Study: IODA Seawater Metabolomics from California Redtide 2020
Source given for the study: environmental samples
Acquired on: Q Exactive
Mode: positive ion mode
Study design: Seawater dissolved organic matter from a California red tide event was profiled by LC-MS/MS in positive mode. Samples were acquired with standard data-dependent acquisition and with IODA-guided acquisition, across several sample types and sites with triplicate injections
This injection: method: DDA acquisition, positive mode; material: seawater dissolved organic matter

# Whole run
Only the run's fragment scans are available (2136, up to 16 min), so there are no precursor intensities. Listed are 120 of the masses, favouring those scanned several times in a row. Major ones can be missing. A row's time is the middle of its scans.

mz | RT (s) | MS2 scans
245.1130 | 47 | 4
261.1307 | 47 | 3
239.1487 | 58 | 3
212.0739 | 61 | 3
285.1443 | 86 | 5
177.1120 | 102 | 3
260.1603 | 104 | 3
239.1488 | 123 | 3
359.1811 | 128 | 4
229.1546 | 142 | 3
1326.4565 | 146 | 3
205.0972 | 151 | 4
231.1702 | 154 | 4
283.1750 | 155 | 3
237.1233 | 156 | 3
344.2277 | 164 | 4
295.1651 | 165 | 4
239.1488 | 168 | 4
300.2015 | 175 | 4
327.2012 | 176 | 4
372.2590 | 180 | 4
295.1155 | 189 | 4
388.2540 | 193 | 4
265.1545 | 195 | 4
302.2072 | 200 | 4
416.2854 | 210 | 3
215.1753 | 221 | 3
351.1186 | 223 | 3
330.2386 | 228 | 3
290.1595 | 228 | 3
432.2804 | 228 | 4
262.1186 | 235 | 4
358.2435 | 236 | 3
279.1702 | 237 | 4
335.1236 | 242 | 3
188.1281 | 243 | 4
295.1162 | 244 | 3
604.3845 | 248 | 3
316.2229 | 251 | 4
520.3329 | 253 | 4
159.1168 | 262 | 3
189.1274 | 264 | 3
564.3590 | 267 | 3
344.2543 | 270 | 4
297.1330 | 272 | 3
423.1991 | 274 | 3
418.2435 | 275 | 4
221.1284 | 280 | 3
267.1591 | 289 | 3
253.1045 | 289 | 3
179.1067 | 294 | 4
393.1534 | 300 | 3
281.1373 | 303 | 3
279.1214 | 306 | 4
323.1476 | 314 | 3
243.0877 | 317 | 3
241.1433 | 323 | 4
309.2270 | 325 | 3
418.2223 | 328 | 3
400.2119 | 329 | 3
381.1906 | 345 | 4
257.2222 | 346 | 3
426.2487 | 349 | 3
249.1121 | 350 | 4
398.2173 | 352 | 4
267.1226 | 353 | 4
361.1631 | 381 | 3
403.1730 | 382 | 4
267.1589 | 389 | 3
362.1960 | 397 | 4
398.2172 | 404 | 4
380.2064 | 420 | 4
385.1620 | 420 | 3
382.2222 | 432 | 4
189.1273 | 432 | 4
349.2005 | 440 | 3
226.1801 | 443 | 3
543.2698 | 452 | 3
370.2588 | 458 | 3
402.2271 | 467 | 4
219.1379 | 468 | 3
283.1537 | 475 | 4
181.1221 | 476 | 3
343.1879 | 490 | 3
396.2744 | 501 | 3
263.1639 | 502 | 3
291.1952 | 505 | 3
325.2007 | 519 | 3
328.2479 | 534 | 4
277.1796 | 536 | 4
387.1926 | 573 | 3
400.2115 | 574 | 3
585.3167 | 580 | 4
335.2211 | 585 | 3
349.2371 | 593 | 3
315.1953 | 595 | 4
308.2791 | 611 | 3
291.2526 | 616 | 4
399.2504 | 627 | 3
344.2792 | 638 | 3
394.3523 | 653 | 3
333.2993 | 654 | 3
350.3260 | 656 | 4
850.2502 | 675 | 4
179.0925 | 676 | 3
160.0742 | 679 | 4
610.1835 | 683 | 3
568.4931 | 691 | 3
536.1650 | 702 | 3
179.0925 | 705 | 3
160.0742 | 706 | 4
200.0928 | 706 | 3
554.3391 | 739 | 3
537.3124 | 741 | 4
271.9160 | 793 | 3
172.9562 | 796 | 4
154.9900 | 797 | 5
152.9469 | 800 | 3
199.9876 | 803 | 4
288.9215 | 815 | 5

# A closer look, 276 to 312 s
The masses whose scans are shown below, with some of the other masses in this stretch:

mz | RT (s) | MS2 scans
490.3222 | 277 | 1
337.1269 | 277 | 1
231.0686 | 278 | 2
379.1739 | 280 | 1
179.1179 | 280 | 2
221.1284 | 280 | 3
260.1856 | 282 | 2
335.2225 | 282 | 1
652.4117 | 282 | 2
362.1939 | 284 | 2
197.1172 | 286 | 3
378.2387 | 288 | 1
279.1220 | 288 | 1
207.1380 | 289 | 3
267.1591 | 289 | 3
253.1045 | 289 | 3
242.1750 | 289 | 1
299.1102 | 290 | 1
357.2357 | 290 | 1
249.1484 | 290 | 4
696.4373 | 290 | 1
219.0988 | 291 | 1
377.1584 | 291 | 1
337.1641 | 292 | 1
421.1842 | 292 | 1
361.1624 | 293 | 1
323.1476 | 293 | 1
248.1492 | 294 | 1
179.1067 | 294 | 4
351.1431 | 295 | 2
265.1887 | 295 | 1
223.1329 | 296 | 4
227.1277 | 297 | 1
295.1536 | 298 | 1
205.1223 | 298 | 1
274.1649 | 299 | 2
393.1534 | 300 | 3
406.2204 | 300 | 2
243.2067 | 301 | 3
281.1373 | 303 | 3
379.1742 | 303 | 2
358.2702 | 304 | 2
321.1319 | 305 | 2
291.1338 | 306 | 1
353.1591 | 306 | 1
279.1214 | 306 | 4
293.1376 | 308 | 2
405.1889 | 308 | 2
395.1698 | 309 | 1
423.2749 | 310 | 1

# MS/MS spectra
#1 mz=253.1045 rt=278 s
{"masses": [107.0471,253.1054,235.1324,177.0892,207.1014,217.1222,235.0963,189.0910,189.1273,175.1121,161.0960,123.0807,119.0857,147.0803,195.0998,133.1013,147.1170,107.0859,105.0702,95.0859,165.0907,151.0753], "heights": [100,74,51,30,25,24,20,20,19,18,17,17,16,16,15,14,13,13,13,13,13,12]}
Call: C11H18NaO5+; most likely C11H18O5 as [M+Na]+. No structure assigned. A better scan would help confirm this.
Peaks: m/z 95.0859 C7H11+ (loss of C4H7NaO5); m/z 105.0702 C8H9+; m/z 107.0471 C5H8NaO+ (loss of C6H10O4); m/z 107.0859 C8H11+ (loss of C3H7NaO5); m/z 119.0857 C9H11+; m/z 147.0803 C10H11O+; m/z 151.0753 C9H11O2+; m/z 161.0960 C11H13O+; m/z 165.0907 C10H13O2+; m/z 177.0892 C9H14NaO2+ (loss of C2H4O3); m/z 195.0998 C9H16NaO3+ (loss of C2H2O2); m/z 253.1054 precursor

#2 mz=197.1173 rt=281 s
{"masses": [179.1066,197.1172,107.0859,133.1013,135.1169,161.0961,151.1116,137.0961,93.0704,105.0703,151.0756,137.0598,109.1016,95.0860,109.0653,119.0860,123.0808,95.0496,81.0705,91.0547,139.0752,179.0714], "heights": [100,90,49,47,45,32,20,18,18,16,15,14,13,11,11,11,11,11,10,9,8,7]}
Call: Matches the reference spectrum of Loliolide. Formula C11H16O3, ion [M+H]+, structure CC1(C)CC(O)CC2(C)OC(=O)C=C12. Class: Organoheterocyclic compounds / Benzofurans.
Peaks: m/z 81.0705 C6H9+ (loss of C5H8O3); m/z 91.0547 C7H7+ (loss of C4H10O3); m/z 93.0704 C7H9+ (loss of C4H8O3); m/z 95.0496 C6H7O+ (loss of C5H10O2); m/z 95.0860 C7H11+ (loss of C4H6O3); m/z 105.0703 C8H9+ (loss of C3H8O3); m/z 107.0859 C8H11+ (loss of C3H6O3); m/z 109.0653 C7H9O+ (loss of C4H8O2); m/z 109.1016 C8H13+ (loss of C3H4O3); m/z 119.0860 C9H11+ (loss of C2H6O3); m/z 135.1169 C10H15+ (loss of CH2O3); m/z 137.0598 C8H9O2+ (loss of C3H8O); m/z 137.0961 C9H13O+ (loss of C2H4O2); m/z 151.0756 C9H11O2+ (loss of C2H6O); m/z 151.1116 C10H15O+ (loss of CH2O2); m/z 161.0961 C11H13O+ (loss of 2 H2O); m/z 179.1066 C11H15O2+ (loss of H2O); m/z 197.1172 precursor

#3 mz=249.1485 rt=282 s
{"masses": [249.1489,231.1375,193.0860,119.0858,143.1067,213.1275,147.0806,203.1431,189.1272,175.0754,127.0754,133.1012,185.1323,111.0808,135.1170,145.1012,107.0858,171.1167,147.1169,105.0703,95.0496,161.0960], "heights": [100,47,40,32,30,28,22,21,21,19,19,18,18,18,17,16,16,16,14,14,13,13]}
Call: Composition C15H21O3+; not identified further.
Peaks: m/z 95.0496 C6H7O+ (loss of C9H14O2); m/z 105.0703 C8H9+ (loss of C7H12O3); m/z 107.0858 C8H11+ (loss of C7H10O3); m/z 111.0808 C7H11O+ (loss of C8H10O2); m/z 119.0858 C9H11+ (loss of C6H10O3); m/z 127.0754 C7H11O2+ (loss of C8H10O); m/z 135.1170 C10H15+ (loss of C5H6O3); m/z 143.1067 C8H15O2+ (loss of C7H6O); m/z 147.0806 C10H11O+ (loss of C5H10O2); m/z 147.1169 C11H15+ (loss of C4H6O3); m/z 161.0960 C11H13O+ (loss of C4H8O2); m/z 171.1167 C13H15+ (loss of C2H6O3); m/z 175.0754 C11H11O2+ (loss of C4H10O); m/z 185.1323 C14H17+ (loss of CH2O2 + H2O); m/z 189.1272 C13H17O+ (loss of C2H4O2); m/z 193.0860 C11H13O3+ (loss of C4H8); m/z 203.1431 C14H19O+ (loss of CH2O2); m/z 213.1275 C15H17O+ (loss of 2 H2O); m/z 231.1375 C15H19O2+ (loss of H2O); m/z 249.1489 precursor

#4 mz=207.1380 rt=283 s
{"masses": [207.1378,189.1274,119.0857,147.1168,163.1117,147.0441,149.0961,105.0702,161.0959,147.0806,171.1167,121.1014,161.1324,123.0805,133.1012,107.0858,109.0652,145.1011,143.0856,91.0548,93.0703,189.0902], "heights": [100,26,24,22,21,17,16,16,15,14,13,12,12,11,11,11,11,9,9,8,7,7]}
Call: Composition C13H19O2+; not identified further.
Peaks: m/z 91.0548 C7H7+ (loss of C6H12O2); m/z 93.0703 C7H9+ (loss of C6H10O2); m/z 105.0702 C8H9+ (loss of C5H10O2); m/z 107.0858 C8H11+ (loss of C5H8O2); m/z 109.0652 C7H9O+ (loss of C6H10O); m/z 119.0857 C9H11+ (loss of C4H8O2); m/z 143.0856 C11H11+; m/z 147.0806 C10H11O+ (loss of C3H8O); m/z 147.1168 C11H15+ (loss of C2H4O2); m/z 149.0961 C10H13O+ (loss of C3H6O); m/z 161.0959 C11H13O+ (loss of C2H6O); m/z 161.1324 C12H17+ (loss of CH2O2); m/z 163.1117 C11H15O+ (loss of C2H4O); m/z 171.1167 C13H15+ (loss of 2 H2O); m/z 189.1274 C13H17O+ (loss of H2O); m/z 207.1378 precursor

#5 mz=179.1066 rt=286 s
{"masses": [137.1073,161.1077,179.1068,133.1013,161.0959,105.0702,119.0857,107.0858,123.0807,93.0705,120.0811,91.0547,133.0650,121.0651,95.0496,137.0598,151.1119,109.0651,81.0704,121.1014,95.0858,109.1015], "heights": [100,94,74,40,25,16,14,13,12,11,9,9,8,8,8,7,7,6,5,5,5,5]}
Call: Composition C11H15O2+; not identified further.

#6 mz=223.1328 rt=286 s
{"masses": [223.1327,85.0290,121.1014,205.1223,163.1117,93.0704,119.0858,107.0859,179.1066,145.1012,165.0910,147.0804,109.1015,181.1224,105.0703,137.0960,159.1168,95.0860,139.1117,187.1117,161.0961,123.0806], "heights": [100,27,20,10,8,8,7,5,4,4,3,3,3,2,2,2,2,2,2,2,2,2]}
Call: Composition C13H19O3+; not identified further.
Peaks: m/z 85.0290 C4H5O2+ (loss of C9H14O); m/z 93.0704 C7H9+ (loss of C6H10O3); m/z 95.0860 C7H11+ (loss of C6H8O3); m/z 105.0703 C8H9+ (loss of C5H10O3); m/z 107.0859 C8H11+ (loss of C5H8O3); m/z 109.1015 C8H13+ (loss of C5H6O3); m/z 119.0858 C9H11+ (loss of C4H8O3); m/z 137.0960 C9H13O+ (loss of C4H6O2); m/z 139.1117 C9H15O+ (loss of C4H4O2); m/z 147.0804 C10H11O+ (loss of C3H8O2); m/z 159.1168 C12H15+ (loss of CH2O2 + H2O); m/z 161.0961 C11H13O+ (loss of C2H6O2); m/z 163.1117 C11H15O+ (loss of C2H4O2); m/z 165.0910 C10H13O2+ (loss of C3H6O); m/z 179.1066 C11H15O2+ (loss of C2H4O); m/z 181.1224 C11H17O2+ (loss of C2H2O); m/z 187.1117 C13H15O+ (loss of 2 H2O); m/z 205.1223 C13H17O2+ (loss of H2O); m/z 223.1327 precursor

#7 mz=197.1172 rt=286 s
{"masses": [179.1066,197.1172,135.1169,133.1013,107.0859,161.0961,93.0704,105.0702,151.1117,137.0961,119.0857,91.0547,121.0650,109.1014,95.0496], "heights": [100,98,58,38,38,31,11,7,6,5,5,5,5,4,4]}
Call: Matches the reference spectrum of Loliolide. Formula C11H16O3, ion [M+H]+, structure CC1(C)CC(O)CC2(C)OC(=O)C=C12.
Peaks: m/z 91.0547 C7H7+ (loss of C4H10O3); m/z 93.0704 C7H9+ (loss of C4H8O3); m/z 95.0496 C6H7O+ (loss of C5H10O2); m/z 105.0702 C8H9+ (loss of C3H8O3); m/z 107.0859 C8H11+ (loss of C3H6O3); m/z 109.1014 C8H13+ (loss of C3H4O3); m/z 119.0857 C9H11+ (loss of C2H6O3); m/z 121.0650 C8H9O+ (loss of C3H8O2); m/z 135.1169 C10H15+ (loss of CH2O3); m/z 137.0961 C9H13O+ (loss of C2H4O2); m/z 151.1117 C10H15O+ (loss of CH2O2); m/z 161.0961 C11H13O+ (loss of 2 H2O); m/z 179.1066 C11H15O2+ (loss of H2O); m/z 197.1172 precursor

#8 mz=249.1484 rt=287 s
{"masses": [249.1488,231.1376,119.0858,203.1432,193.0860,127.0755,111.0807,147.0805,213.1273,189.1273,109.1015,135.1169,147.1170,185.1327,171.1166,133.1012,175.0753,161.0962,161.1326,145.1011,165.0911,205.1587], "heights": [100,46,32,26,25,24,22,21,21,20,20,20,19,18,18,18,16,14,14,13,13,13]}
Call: Composition C15H21O3+; not identified further.
Peaks: m/z 109.1015 C8H13+ (loss of C7H8O3); m/z 111.0807 C7H11O+ (loss of C8H10O2); m/z 119.0858 C9H11+ (loss of C6H10O3); m/z 127.0755 C7H11O2+ (loss of C8H10O); m/z 135.1169 C10H15+ (loss of C5H6O3); m/z 147.0805 C10H11O+ (loss of C5H10O2); m/z 147.1170 C11H15+ (loss of C4H6O3); m/z 161.0962 C11H13O+ (loss of C4H8O2); m/z 161.1326 C12H17+ (loss of C3H4O3); m/z 165.0911 C10H13O2+ (loss of C5H8O); m/z 171.1166 C13H15+ (loss of C2H6O3); m/z 175.0753 C11H11O2+ (loss of C4H10O); m/z 185.1327 C14H17+ (loss of CH2O2 + H2O); m/z 189.1273 C13H17O+ (loss of C2H4O2); m/z 193.0860 C11H13O3+ (loss of C4H8); m/z 203.1432 C14H19O+ (loss of CH2O2); m/z 205.1587 C14H21O+ (loss of CO2); m/z 213.1273 C15H17O+ (loss of 2 H2O); m/z 231.1376 C15H19O2+ (loss of H2O); m/z 249.1488 precursor

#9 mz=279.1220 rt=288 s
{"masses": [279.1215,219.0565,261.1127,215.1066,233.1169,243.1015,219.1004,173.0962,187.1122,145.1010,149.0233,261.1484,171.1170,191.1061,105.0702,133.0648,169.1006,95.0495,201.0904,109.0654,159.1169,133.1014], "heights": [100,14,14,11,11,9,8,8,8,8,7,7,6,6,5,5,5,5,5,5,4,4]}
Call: Precursor loses H2O to 261.1127, 2 H2O to 243.1015, CH2O2 to 233.1169, CH2O2 + H2O to 215.1066. Low-mass fragments fit 171.1170 C13H15+, 159.1169 C12H15+, 109.0654 C7H9O+, 105.0702 C8H9+, 95.0495 C6H7O+.

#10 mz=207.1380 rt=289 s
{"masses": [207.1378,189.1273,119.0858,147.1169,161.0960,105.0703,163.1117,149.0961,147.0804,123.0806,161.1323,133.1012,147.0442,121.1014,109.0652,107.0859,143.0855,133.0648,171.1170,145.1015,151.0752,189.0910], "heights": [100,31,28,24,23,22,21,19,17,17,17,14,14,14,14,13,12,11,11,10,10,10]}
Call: Composition C13H19O2+; not identified further.
Peaks: m/z 105.0703 C8H9+ (loss of C5H10O2); m/z 107.0859 C8H11+ (loss of C5H8O2); m/z 109.0652 C7H9O+ (loss of C6H10O); m/z 119.0858 C9H11+ (loss of C4H8O2); m/z 133.0648 C9H9O+ (loss of C4H10O); m/z 143.0855 C11H11+; m/z 147.0804 C10H11O+ (loss of C3H8O); m/z 147.1169 C11H15+ (loss of C2H4O2); m/z 149.0961 C10H13O+ (loss of C3H6O); m/z 151.0752 C9H11O2+ (loss of C4H8); m/z 161.0960 C11H13O+ (loss of C2H6O); m/z 161.1323 C12H17+ (loss of CH2O2); m/z 163.1117 C11H15O+ (loss of C2H4O); m/z 171.1170 C13H15+ (loss of 2 H2O); m/z 189.1273 C13H17O+ (loss of H2O); m/z 207.1378 precursor

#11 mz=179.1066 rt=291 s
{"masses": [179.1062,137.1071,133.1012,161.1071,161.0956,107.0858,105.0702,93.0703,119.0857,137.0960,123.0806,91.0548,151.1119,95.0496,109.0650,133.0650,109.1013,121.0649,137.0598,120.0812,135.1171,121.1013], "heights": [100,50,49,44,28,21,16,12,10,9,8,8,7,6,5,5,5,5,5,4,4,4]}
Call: Composition C11H15O2+; not identified further.
Structure candidates for C11H16O3 [M+H-H2O]+, most likely first: 12% Loliolide, CC1(C)CC(O)CC2(C)OC(=O)C=C12; 88% other
Peaks: m/z 91.0548 C7H7+ (loss of C4H8O2); m/z 93.0703 C7H9+ (loss of C4H6O2); m/z 95.0496 C6H7O+ (loss of C5H8O); m/z 105.0702 C8H9+ (loss of C3H6O2); m/z 107.0858 C8H11+ (loss of C3H4O2); m/z 109.0650 C7H9O+ (loss of C4H6O); m/z 109.1013 C8H13+ (loss of C3H2O2); m/z 119.0857 C9H11+ (loss of C2H4O2); m/z 121.0649 C8H9O+ (loss of C3H6O); m/z 133.0650 C9H9O+ (loss of C2H6O); m/z 135.1171 C10H15+ (loss of CO2); m/z 137.0598 C8H9O2+ (loss of C3H6); m/z 137.0960 C9H13O+ (loss of C2H2O); m/z 151.1119 C10H15O+ (loss of CO); m/z 161.0956 C11H13O+ (loss of H2O); m/z 179.1062 precursor

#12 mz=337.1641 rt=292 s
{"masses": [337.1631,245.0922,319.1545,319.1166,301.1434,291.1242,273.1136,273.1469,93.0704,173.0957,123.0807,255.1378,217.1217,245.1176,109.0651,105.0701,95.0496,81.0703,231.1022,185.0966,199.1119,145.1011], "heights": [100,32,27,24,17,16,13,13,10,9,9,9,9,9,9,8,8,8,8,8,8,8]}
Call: Precursor loses H2O to 319.1545, 2 H2O to 301.1434. Low-mass fragments fit 109.0651 C7H9O+, 105.0701 C8H9+, 95.0496 C6H7O+, 93.0704 C7H9+, 81.0703 C6H9+.

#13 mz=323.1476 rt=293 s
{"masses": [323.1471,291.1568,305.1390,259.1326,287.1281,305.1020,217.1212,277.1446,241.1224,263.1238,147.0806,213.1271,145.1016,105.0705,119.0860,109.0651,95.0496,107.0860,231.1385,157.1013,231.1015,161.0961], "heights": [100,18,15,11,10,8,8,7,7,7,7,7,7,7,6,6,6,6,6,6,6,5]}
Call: Precursor loses 2 H2O to 287.1281, CH2O2 + H2O to 259.1326, C6H10O5 to 161.0961. Low-mass fragments fit 157.1013 C12H13+, 119.0860 C9H11+, 109.0651 C7H9O+, 107.0860 C8H11+, 105.0705 C8H9+, 95.0496 C6H7O+.

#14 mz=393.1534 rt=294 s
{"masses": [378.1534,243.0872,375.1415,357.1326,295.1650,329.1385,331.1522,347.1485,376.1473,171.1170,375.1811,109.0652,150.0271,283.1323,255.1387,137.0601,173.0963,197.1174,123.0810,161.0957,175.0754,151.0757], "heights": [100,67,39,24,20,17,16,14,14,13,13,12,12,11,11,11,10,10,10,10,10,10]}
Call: Best ion formula, uncertain: C20H25O8+. A better scan would help confirm this.
Peaks: m/z 109.0652 C7H9O+; m/z 137.0601 C8H9O2+; m/z 151.0757 C9H11O2+; m/z 161.0957 C11H13O+; m/z 171.1170 C13H15+; m/z 173.0963 C12H13O+; m/z 175.0754 C11H11O2+; m/z 197.1174 C11H17O3+ (loss of C9H8O5); m/z 243.0872 C11H15O6+ (loss of C9H10O2); m/z 255.1387 C17H19O2+ (loss of C3H6O6); m/z 283.1323 C18H19O3+ (loss of C2H6O5); m/z 329.1385 C19H21O5+ (loss of CH2O2 + H2O); m/z 347.1485 C19H23O6+ (loss of CH2O2); m/z 357.1326 C20H21O6+ (loss of 2 H2O)

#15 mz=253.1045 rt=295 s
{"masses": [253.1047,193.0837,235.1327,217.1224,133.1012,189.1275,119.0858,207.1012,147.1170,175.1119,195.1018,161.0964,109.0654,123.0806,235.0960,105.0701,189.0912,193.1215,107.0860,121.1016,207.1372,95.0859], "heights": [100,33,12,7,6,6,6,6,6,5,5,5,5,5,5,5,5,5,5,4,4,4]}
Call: C11H18NaO5+; most likely C11H18O5 as [M+Na]+. No structure assigned.
Peaks: m/z 95.0859 C7H11+ (loss of C4H7NaO5); m/z 105.0701 C8H9+; m/z 107.0860 C8H11+ (loss of C3H7NaO5); m/z 109.0654 C7H9O+ (loss of C4H9NaO4); m/z 119.0858 C9H11+; m/z 161.0964 C11H13O+; m/z 193.0837 C9H14NaO3+ (loss of C2H4O2); m/z 195.1018 C11H15O3+; m/z 253.1047 precursor

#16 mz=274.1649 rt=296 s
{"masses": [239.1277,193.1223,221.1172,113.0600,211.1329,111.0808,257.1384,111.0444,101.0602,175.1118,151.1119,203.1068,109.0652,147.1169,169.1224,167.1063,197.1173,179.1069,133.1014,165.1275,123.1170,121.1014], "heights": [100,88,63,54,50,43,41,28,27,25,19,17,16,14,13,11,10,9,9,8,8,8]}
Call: Composition C13H24NO5+; not identified further.
Peaks: m/z 101.0602 C5H9O2+ (loss of C8H15NO3); m/z 109.0652 C7H9O+ (loss of C6H15NO4); m/z 111.0444 C6H7O2+ (loss of C7H17NO3); m/z 111.0808 C7H11O+ (loss of C6H13NO4); m/z 113.0600 C6H9O2+ (loss of C7H15NO3); m/z 123.1170 C9H15+ (loss of C4H9NO5); m/z 147.1169 C11H15+; m/z 151.1119 C10H15O+ (loss of C3H9NO4); m/z 165.1275 C11H17O+ (loss of C2H7NO4); m/z 167.1063 C10H15O2+ (loss of C3H9NO3); m/z 169.1224 C10H17O2+ (loss of C3H7NO3); m/z 175.1118 C12H15O+; m/z 179.1069 C11H15O2+; m/z 193.1223 C12H17O2+; m/z 197.1173 C11H17O3+ (loss of C2H7NO2); m/z 203.1068 C13H15O2+; m/z 211.1329 C12H19O3+ (loss of CH5NO2); m/z 221.1172 C13H17O3+ (loss of 2 H2O + NH3); m/z 239.1277 C13H19O4+ (loss of H2O + NH3); m/z 257.1384 C13H21O5+ (loss of NH3)

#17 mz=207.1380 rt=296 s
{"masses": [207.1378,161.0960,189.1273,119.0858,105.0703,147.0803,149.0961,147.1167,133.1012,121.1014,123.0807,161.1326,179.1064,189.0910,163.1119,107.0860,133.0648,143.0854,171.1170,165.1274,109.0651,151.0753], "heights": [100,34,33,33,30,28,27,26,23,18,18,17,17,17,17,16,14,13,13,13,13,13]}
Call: Composition C13H19O2+; not identified further.
Peaks: m/z 105.0703 C8H9+ (loss of C5H10O2); m/z 107.0860 C8H11+ (loss of C5H8O2); m/z 109.0651 C7H9O+ (loss of C6H10O); m/z 119.0858 C9H11+ (loss of C4H8O2); m/z 133.0648 C9H9O+ (loss of C4H10O); m/z 143.0854 C11H11+; m/z 147.0803 C10H11O+ (loss of C3H8O); m/z 147.1167 C11H15+ (loss of C2H4O2); m/z 149.0961 C10H13O+ (loss of C3H6O); m/z 151.0753 C9H11O2+ (loss of C4H8); m/z 161.0960 C11H13O+ (loss of C2H6O); m/z 161.1326 C12H17+ (loss of CH2O2); m/z 163.1119 C11H15O+ (loss of C2H4O); m/z 165.1274 C11H17O+ (loss of C2H2O); m/z 171.1170 C13H15+ (loss of 2 H2O); m/z 179.1064 C11H15O2+ (loss of C2H4); m/z 189.1273 C13H17O+ (loss of H2O); m/z 207.1378 precursor

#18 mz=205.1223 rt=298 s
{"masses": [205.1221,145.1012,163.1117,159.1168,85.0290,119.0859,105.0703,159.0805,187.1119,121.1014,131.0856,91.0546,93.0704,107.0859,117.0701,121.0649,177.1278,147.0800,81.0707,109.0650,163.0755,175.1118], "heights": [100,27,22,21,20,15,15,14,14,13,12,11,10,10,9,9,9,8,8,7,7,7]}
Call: Composition C13H17O2+; not identified further.
Peaks: m/z 81.0707 C6H9+ (loss of C7H8O2); m/z 85.0290 C4H5O2+ (loss of C9H12); m/z 91.0546 C7H7+ (loss of C6H10O2); m/z 93.0704 C7H9+ (loss of C6H8O2); m/z 105.0703 C8H9+ (loss of C5H8O2); m/z 107.0859 C8H11+ (loss of C5H6O2); m/z 109.0650 C7H9O+ (loss of C6H8O); m/z 117.0701 C9H9+ (loss of C4H8O2); m/z 119.0859 C9H11+ (loss of C4H6O2); m/z 121.0649 C8H9O+ (loss of C5H8O); m/z 131.0856 C10H11+ (loss of C3H6O2); m/z 147.0800 C10H11O+ (loss of C3H6O); m/z 159.0805 C11H11O+ (loss of C2H6O); m/z 159.1168 C12H15+ (loss of CH2O2); m/z 163.0755 C10H11O2+ (loss of C3H6); m/z 163.1117 C11H15O+ (loss of C2H2O); m/z 175.1118 C12H15O+ (loss of CH2O); m/z 177.1278 C12H17O+ (loss of CO); m/z 187.1119 C13H15O+ (loss of H2O); m/z 205.1221 precursor

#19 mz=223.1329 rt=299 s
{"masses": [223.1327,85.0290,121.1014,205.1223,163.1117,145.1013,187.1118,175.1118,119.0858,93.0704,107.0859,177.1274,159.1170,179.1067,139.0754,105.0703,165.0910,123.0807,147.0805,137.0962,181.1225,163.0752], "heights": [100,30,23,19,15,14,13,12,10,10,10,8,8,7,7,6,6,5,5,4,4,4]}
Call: C13H19O3+; most likely C13H18O3 as [M+H]+. No structure assigned.
Peaks: m/z 85.0290 C4H5O2+ (loss of C9H14O); m/z 93.0704 C7H9+ (loss of C6H10O3); m/z 105.0703 C8H9+ (loss of C5H10O3); m/z 107.0859 C8H11+ (loss of C5H8O3); m/z 119.0858 C9H11+ (loss of C4H8O3); m/z 137.0962 C9H13O+ (loss of C4H6O2); m/z 139.0754 C8H11O2+ (loss of C5H8O); m/z 147.0805 C10H11O+ (loss of C3H8O2); m/z 159.1170 C12H15+ (loss of CH2O2 + H2O); m/z 163.0752 C10H11O2+ (loss of C3H8O); m/z 163.1117 C11H15O+ (loss of C2H4O2); m/z 165.0910 C10H13O2+ (loss of C3H6O); m/z 175.1118 C12H15O+ (loss of CH4O2); m/z 177.1274 C12H17O+ (loss of CH2O2); m/z 179.1067 C11H15O2+ (loss of C2H4O); m/z 181.1225 C11H17O2+ (loss of C2H2O); m/z 187.1118 C13H15O+ (loss of 2 H2O); m/z 205.1223 C13H17O2+ (loss of H2O); m/z 223.1327 precursor

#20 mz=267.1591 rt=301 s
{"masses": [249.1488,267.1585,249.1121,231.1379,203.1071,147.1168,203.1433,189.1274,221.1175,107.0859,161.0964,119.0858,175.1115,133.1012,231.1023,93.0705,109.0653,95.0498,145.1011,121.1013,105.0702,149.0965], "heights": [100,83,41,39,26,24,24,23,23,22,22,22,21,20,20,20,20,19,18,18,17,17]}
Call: C15H23O4+; most likely C15H22O4 as [M+H]+. No structure assigned.
Structure candidates for C15H22O4 [M+H]+, most likely first: 21% CC1=COC2OC3(C)CCC4C(C)CCC1C24OO3; 3% Deoxyartemisinin, CC1CCC2C(C)C(=O)OC3OC4(C)CCC1C32O4; 76% other
Peaks: m/z 93.0705 C7H9+ (loss of C8H14O4); m/z 95.0498 C6H7O+ (loss of C9H16O3); m/z 105.0702 C8H9+ (loss of C7H14O4); m/z 107.0859 C8H11+ (loss of C7H12O4); m/z 109.0653 C7H9O+ (loss of C8H14O3); m/z 119.0858 C9H11+ (loss of C6H12O4); m/z 147.1168 C11H15+ (loss of C4H8O4); m/z 149.0965 C10H13O+ (loss of C5H10O3); m/z 161.0964 C11H13O+ (loss of C4H10O3); m/z 175.1115 C12H15O+ (loss of C3H8O3); m/z 189.1274 C13H17O+ (loss of C2H6O3); m/z 203.1071 C13H15O2+; m/z 203.1433 C14H19O+ (loss of CH2O2 + H2O); m/z 221.1175 C13H17O3+ (loss of C2H6O); m/z 231.1379 C15H19O2+ (loss of 2 H2O); m/z 249.1488 C15H21O3+ (loss of H2O); m/z 267.1585 precursor

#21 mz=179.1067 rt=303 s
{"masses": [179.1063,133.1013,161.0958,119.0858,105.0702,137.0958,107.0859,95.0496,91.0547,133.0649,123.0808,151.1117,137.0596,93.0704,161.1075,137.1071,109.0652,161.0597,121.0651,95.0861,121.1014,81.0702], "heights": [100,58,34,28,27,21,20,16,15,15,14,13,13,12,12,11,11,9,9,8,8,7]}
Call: Composition C11H15O2+; not identified further.
Peaks: m/z 81.0702 C6H9+ (loss of C5H6O2); m/z 91.0547 C7H7+ (loss of C4H8O2); m/z 93.0704 C7H9+ (loss of C4H6O2); m/z 95.0496 C6H7O+ (loss of C5H8O); m/z 95.0861 C7H11+ (loss of C4H4O2); m/z 105.0702 C8H9+ (loss of C3H6O2); m/z 107.0859 C8H11+ (loss of C3H4O2); m/z 109.0652 C7H9O+ (loss of C4H6O); m/z 119.0858 C9H11+ (loss of C2H4O2); m/z 121.0651 C8H9O+ (loss of C3H6O); m/z 133.0649 C9H9O+ (loss of C2H6O); m/z 137.0596 C8H9O2+ (loss of C3H6); m/z 137.0958 C9H13O+ (loss of C2H2O); m/z 151.1117 C10H15O+ (loss of CO); m/z 161.0958 C11H13O+ (loss of H2O); m/z 179.1063 precursor

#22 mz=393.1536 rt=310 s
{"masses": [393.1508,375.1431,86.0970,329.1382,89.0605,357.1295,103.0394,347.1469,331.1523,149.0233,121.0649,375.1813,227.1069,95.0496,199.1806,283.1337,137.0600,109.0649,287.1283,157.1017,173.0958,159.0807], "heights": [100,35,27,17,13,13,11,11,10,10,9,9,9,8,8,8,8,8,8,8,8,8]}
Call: Precursor loses H2O to 375.1431, CH2O2 + H2O to 329.1382. Low-mass fragments fit 157.1017 C12H13+, 137.0600 C8H9O2+, 121.0649 C8H9O+, 109.0649 C7H9O+, 103.0394 C4H7O3+, 95.0496 C6H7O+, 89.0605 C4H9O2+, 86.0970 C5H12N+. Commonly read as 89.0605 (polyethylene glycol unit), 86.0970 (leucine or isoleucine immonium), though other structures fit.

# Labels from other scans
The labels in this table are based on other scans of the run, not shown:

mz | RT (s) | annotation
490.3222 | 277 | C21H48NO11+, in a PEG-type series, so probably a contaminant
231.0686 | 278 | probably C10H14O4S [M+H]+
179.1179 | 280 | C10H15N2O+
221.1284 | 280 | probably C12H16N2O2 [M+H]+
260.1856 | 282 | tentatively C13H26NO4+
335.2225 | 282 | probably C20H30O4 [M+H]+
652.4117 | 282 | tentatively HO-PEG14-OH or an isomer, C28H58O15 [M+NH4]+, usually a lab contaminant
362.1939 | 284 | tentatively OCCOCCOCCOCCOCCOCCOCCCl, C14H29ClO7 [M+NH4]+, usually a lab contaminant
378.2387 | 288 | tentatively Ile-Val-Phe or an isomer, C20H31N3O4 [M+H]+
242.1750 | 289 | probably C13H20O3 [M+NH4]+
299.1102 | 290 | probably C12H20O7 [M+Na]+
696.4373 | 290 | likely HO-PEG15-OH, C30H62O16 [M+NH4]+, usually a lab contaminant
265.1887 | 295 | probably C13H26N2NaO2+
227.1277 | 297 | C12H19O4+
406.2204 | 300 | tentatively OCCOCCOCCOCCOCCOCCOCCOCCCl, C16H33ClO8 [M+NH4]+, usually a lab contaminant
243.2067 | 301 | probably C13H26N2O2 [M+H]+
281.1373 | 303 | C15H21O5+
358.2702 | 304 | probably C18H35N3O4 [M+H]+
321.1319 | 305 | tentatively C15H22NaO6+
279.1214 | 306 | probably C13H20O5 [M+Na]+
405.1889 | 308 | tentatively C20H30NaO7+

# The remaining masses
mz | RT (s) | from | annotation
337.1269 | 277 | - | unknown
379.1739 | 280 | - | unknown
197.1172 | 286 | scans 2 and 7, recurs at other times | putatively Loliolide, C11H16O3 [M+H]+ (perhaps background, or a peak's tail)
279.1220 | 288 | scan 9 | unknown
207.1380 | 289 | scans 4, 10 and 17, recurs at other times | C13H19O2+ (perhaps background, or a peak's tail)
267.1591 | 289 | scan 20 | probably C15H22O4 [M+H]+
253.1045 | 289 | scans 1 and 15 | probably C11H18O5 [M+Na]+
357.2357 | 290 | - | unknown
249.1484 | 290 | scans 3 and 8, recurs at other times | C15H21O3+ (perhaps background, or a peak's tail)
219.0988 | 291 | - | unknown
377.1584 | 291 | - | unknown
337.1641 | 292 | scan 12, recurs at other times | unknown (perhaps background, or a peak's tail)
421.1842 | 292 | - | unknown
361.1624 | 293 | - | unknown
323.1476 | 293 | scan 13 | unknown
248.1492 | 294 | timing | probably [M+NH4]+ of the molecule that gives 253.1045 (C11H18O5)
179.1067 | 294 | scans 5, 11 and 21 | probably C11H15O2+
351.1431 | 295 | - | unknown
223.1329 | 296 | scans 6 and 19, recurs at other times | probably C13H18O3 [M+H]+ (perhaps background, or a peak's tail)
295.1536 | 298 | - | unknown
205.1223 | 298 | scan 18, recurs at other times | C13H17O2+ (perhaps background, or a peak's tail)
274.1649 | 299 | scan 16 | C13H24NO5+
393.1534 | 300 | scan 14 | tentatively C20H25O8+
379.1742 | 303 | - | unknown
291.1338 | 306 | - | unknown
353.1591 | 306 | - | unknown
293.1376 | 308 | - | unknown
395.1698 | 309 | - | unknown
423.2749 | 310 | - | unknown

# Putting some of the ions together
- At 289 s, 2 masses probably come from one molecule, C11H18O5: 253.1045 [M+Na]+ and 248.1492 [M+NH4]+.